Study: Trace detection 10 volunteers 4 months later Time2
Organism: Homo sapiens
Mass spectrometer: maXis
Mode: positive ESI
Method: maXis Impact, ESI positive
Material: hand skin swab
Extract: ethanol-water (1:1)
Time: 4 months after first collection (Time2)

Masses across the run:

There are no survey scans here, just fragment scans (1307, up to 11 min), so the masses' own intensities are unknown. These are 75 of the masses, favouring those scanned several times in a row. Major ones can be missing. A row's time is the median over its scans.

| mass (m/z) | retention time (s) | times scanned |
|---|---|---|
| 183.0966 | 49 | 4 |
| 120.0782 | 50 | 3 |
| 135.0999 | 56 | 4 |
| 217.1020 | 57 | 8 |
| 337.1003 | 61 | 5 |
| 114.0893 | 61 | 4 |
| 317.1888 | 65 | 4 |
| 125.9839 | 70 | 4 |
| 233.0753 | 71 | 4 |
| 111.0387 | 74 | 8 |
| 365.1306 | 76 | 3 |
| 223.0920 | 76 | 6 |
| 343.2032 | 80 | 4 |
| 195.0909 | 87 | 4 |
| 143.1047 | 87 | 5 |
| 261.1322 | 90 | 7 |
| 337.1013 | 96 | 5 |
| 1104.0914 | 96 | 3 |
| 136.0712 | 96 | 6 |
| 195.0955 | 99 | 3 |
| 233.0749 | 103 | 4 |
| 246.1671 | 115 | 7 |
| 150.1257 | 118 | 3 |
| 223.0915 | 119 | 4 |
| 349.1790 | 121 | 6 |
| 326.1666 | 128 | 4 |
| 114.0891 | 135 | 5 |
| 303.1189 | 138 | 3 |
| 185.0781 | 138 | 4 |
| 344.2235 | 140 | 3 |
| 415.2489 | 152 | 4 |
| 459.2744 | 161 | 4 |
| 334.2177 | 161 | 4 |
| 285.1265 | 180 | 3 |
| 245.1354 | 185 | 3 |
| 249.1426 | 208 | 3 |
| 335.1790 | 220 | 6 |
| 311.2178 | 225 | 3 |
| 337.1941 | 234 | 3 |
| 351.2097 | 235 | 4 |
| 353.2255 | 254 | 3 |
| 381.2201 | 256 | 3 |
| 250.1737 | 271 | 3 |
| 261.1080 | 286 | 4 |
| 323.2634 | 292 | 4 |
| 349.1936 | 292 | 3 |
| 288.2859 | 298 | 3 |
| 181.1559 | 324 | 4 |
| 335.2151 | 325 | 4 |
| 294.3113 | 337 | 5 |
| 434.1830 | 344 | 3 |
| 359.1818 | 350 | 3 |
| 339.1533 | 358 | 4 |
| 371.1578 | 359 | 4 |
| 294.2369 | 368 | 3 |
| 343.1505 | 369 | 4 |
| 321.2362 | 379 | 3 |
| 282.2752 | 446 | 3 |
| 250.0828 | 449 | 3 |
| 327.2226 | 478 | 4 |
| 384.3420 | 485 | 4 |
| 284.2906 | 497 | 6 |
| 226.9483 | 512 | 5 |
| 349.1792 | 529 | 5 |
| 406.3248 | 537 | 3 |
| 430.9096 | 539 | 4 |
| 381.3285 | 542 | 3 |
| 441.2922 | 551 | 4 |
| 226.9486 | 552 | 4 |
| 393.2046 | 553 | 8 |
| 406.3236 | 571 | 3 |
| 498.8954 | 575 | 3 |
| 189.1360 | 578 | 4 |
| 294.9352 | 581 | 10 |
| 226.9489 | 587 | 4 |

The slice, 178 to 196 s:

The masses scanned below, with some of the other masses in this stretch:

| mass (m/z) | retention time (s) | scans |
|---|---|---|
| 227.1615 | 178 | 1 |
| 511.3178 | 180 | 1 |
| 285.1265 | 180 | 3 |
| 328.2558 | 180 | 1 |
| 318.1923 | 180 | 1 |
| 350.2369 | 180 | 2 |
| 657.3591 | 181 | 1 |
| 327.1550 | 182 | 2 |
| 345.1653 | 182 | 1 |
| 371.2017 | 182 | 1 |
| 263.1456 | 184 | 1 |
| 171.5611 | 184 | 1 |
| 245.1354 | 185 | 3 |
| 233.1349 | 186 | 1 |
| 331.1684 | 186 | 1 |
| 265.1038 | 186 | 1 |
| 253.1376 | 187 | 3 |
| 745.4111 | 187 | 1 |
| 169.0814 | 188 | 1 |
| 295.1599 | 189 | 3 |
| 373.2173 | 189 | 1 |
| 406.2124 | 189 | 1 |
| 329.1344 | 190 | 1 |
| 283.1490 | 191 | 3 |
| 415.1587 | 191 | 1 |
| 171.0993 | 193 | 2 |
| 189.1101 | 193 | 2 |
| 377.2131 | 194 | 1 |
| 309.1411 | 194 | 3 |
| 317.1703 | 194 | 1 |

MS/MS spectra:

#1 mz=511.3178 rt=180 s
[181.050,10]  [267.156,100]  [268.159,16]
The ion is C26H48NaO8+. A better scan would help confirm this.
Annotated peaks:
- 181.050 C9H9O4+

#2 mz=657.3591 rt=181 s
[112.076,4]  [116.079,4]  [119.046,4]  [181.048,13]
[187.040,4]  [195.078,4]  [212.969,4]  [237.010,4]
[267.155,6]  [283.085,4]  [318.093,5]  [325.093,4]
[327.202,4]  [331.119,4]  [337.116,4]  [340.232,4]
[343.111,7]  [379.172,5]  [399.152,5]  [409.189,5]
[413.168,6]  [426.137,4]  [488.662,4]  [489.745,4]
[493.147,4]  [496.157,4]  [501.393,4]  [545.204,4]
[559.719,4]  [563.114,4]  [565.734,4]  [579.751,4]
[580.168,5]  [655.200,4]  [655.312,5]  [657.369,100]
Ion formula probably C28H58NaO15+. Another ion of the same compound would help confirm this.

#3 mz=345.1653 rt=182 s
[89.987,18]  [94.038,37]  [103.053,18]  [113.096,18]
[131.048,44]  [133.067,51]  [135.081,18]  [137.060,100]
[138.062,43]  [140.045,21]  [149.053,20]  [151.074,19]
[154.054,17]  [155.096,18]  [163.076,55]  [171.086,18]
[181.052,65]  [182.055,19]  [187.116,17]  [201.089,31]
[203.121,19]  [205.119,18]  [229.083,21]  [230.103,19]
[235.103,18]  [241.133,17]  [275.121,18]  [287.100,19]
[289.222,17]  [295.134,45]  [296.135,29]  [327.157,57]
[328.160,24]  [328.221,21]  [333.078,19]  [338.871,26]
The ion is C20H25O5+. A better scan would help confirm this. Much of the strong signal is not assigned to this ion.

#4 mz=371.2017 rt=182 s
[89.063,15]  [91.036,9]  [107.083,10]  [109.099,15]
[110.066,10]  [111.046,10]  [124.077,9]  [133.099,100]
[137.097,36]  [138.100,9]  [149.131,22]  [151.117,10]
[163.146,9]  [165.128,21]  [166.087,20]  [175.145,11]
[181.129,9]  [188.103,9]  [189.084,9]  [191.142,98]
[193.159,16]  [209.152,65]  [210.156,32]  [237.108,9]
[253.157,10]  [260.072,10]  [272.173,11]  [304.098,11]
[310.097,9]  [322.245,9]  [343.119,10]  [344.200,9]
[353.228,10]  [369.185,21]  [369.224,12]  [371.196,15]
Ion formula probably C19H31O7+. A better scan would help confirm this.
Annotated peaks:
- 111.046 C6H7O2+
- 133.099 C10H13+
- 137.097 C9H13O+
- 149.131 C11H17+
- 163.146 C12H19+
- 165.128 C11H17O+
- 191.142 C13H19O+
- 193.159 C13H21O+
- 209.152 C13H21O2+
- 253.157 C18H21O+

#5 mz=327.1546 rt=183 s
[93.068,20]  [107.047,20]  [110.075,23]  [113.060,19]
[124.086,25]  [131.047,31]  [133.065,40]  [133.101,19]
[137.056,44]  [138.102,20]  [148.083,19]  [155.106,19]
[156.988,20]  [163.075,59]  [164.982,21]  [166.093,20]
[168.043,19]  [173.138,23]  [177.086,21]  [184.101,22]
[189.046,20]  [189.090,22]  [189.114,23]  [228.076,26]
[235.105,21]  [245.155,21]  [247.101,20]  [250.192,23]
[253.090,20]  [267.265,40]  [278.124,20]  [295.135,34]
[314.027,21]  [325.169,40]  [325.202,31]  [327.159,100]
Ion formula probably C20H23O4+. A better scan would help confirm this. Much of the strong signal is not assigned to this ion.

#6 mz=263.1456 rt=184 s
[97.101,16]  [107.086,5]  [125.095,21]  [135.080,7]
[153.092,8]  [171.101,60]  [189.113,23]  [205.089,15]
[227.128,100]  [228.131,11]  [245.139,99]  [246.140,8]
Ion formula probably C12H23O6+.
Annotated peaks:
- 97.101 C7H13+
- 107.086 C8H11+
- 125.095 C8H13O+
- 135.080 C9H11O+
- 153.092 C9H13O2+
- 171.101 C9H15O3+
- 189.113 C9H17O4+
- 227.128 C12H19O4+
- 245.139 C12H21O5+

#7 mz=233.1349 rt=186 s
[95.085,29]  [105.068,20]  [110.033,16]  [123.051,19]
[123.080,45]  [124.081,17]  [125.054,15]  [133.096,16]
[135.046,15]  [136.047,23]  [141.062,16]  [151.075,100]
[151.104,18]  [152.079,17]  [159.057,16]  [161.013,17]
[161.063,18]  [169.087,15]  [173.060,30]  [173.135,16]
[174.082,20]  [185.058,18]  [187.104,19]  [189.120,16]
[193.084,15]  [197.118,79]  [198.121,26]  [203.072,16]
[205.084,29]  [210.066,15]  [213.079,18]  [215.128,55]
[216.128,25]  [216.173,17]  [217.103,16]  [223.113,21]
Ion formula probably C11H21O5+. A better scan would help confirm this. Much of the strong signal is not assigned to this ion.

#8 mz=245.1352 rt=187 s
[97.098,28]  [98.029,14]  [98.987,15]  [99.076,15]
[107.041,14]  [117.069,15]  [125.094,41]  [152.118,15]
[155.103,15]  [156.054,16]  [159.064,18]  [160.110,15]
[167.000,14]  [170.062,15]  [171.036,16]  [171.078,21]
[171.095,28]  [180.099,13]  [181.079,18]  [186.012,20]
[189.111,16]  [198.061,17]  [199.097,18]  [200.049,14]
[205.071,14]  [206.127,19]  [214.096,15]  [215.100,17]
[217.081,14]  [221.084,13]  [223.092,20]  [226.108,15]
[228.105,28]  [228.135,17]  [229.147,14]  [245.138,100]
Ion formula probably C12H21O5+. A better scan would help confirm this. Much of the strong signal is not assigned to this ion.

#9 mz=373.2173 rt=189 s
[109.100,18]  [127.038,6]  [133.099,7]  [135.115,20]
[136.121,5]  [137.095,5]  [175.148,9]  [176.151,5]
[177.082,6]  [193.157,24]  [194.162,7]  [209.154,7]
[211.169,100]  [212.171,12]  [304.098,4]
Tentatively CC1=C(CCC(C)OC2OC(CO)C(O)C(O)C2O)C(C)(C)CC(=O)C1 or a related isomer (C19H32O7, [M+H]+). Likely class: Fatty Acyls.
Annotated peaks:
- 109.100 C8H13+
- 127.038 C6H7O3+
- 133.099 C10H13+
- 137.095 C9H13O+
- 175.148 C13H19+
- 193.157 C13H21O+
- 209.154 C13H21O2+
- 211.169 C13H23O2+

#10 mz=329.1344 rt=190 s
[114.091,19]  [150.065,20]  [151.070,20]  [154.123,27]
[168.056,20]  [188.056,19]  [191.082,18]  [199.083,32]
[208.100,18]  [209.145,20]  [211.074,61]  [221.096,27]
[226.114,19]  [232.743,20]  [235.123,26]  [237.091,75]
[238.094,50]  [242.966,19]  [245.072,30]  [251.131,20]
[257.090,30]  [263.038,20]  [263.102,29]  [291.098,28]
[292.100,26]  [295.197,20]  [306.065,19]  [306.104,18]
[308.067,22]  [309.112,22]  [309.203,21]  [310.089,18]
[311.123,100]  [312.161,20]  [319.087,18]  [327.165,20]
Ion formula probably C19H21O5+. A better scan would help confirm this. Much of the strong signal is not assigned to this ion.

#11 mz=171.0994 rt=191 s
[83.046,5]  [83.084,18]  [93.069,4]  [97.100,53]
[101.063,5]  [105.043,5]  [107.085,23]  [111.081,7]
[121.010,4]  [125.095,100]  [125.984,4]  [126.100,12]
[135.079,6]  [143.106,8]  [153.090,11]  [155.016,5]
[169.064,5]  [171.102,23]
The ion is C9H15O3+. A better scan would help confirm this.
Annotated peaks:
- 83.084 C6H11+
- 93.069 C7H9+
- 97.100 C7H13+
- 107.085 C8H11+
- 111.081 C7H11O+
- 125.095 C8H13O+
- 135.079 C9H11O+
- 143.106 C8H15O2+
- 153.090 C9H13O2+
- 171.102 C9H15O3+ precursor
Chance of each structure for C9H14O3 [M+H]+:
- 0.04 3-butyl-3-methyloxolane-2,5-dione, CCCCC1(C)CC(=O)OC1=O
- 0.04 3,3,4,4-tetramethyloxane-2,6-dione, CC1(C)CC(=O)OC(=O)C1(C)C
- 0.03 3-methyl-3-propyloxane-2,6-dione, CCCC1(C)CCC(=O)OC1=O
- 0.89 none of these

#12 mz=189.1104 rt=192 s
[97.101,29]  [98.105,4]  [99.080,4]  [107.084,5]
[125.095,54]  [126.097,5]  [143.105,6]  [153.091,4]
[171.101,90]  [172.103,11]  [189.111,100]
Tentatively Azelaic acid, O=C(O)CCCCCCCC(=O)O (C9H16O4, [M+H]+).
Annotated peaks:
- 97.101 C7H13+
- 99.080 C6H11O+
- 107.084 C8H11+
- 125.095 C8H13O+
- 143.105 C8H15O2+
- 153.091 C9H13O2+
- 171.101 C9H15O3+
- 189.111 C9H17O4+ precursor
Chance of each structure for C9H16O4 [M+H]+:
- 0.70 Azelaic acid, O=C(O)CCCCCCCC(=O)O
- 0.30 none of these

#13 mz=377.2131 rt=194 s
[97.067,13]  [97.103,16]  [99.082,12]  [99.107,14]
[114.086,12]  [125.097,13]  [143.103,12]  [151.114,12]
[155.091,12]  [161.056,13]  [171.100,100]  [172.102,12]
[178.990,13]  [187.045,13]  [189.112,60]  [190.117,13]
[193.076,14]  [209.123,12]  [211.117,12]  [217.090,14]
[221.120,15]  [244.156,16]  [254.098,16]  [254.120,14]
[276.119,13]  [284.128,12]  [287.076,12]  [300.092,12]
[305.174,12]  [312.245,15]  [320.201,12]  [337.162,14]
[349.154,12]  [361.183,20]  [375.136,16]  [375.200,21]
Elutes with scan 12, and together they fit one molecule, C9H16O4, as [M+H]+ there and [2M+H]+ here. That would make the ion C18H33O8+.

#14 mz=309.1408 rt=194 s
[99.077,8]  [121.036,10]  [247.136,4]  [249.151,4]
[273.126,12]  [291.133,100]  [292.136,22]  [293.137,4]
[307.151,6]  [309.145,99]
Ion formula probably C15H21N2O5+. A better scan would help confirm this.
Annotated peaks:
- 273.126 C15H17N2O3+
- 291.133 C15H19N2O4+
- 309.145 C15H21N2O5+ precursor

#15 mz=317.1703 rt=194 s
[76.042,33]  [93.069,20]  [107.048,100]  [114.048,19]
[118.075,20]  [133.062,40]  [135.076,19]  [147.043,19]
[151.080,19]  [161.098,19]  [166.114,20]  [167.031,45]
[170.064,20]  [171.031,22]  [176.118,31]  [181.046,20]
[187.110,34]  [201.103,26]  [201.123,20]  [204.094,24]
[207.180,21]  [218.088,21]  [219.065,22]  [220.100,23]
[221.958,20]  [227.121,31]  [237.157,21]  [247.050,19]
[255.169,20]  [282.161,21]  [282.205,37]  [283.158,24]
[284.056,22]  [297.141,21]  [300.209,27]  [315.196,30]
Ion formula probably C19H25O4+. A better scan would help confirm this. Much of the strong signal is not assigned to this ion.

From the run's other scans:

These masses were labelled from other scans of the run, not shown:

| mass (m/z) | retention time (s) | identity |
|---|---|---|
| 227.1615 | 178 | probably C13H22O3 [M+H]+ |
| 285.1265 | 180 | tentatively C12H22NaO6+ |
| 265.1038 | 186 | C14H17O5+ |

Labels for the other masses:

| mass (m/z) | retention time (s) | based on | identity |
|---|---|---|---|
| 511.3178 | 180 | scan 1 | probably C26H48NaO8+ |
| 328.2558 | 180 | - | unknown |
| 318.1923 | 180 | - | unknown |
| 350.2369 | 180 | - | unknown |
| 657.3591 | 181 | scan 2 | tentatively C28H58NaO15+ |
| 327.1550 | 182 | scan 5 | tentatively C20H23O4+ (the spectrum may be mixed) |
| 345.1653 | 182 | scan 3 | probably C20H25O5+ (the spectrum may be mixed) |
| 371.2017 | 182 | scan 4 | tentatively C19H31O7+ |
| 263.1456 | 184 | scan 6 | tentatively C12H23O6+ |
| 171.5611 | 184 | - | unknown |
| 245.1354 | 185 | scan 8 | tentatively C12H21O5+ (the spectrum may be mixed) |
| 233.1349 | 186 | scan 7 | tentatively C11H21O5+ (the spectrum may be mixed) |
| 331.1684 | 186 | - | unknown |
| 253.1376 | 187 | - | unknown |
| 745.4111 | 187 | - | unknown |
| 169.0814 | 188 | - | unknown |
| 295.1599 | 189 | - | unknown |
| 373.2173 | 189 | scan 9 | tentatively CC1=C(CCC(C)OC2OC(CO)C(O)C(O)C2O)C(C)(C)CC(=O)C1 or an isomer, C19H32O7 [M+H]+ |
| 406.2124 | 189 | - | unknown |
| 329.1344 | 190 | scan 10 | tentatively C19H21O5+ (the spectrum may be mixed) |
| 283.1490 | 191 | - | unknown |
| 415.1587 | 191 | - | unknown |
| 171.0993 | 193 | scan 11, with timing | probably [M+H-H2O]+ of the molecule that gives 189.1101 (tentatively Azelaic acid) |
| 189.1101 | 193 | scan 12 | tentatively Azelaic acid, C9H16O4 [M+H]+ |
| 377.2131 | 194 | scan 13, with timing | probably [2M+H]+ of the molecule that gives 189.1101 (tentatively Azelaic acid) |
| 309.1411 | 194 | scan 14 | tentatively C15H21N2O5+ |
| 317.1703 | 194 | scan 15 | tentatively C19H25O4+ (the spectrum may be mixed) |

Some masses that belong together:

- At 193 s, 3 masses probably come from one molecule, tentatively Azelaic acid (C9H16O4): 189.1101 [M+H]+, 171.0993 [M+H-H2O]+ and 377.2131 [2M+H]+.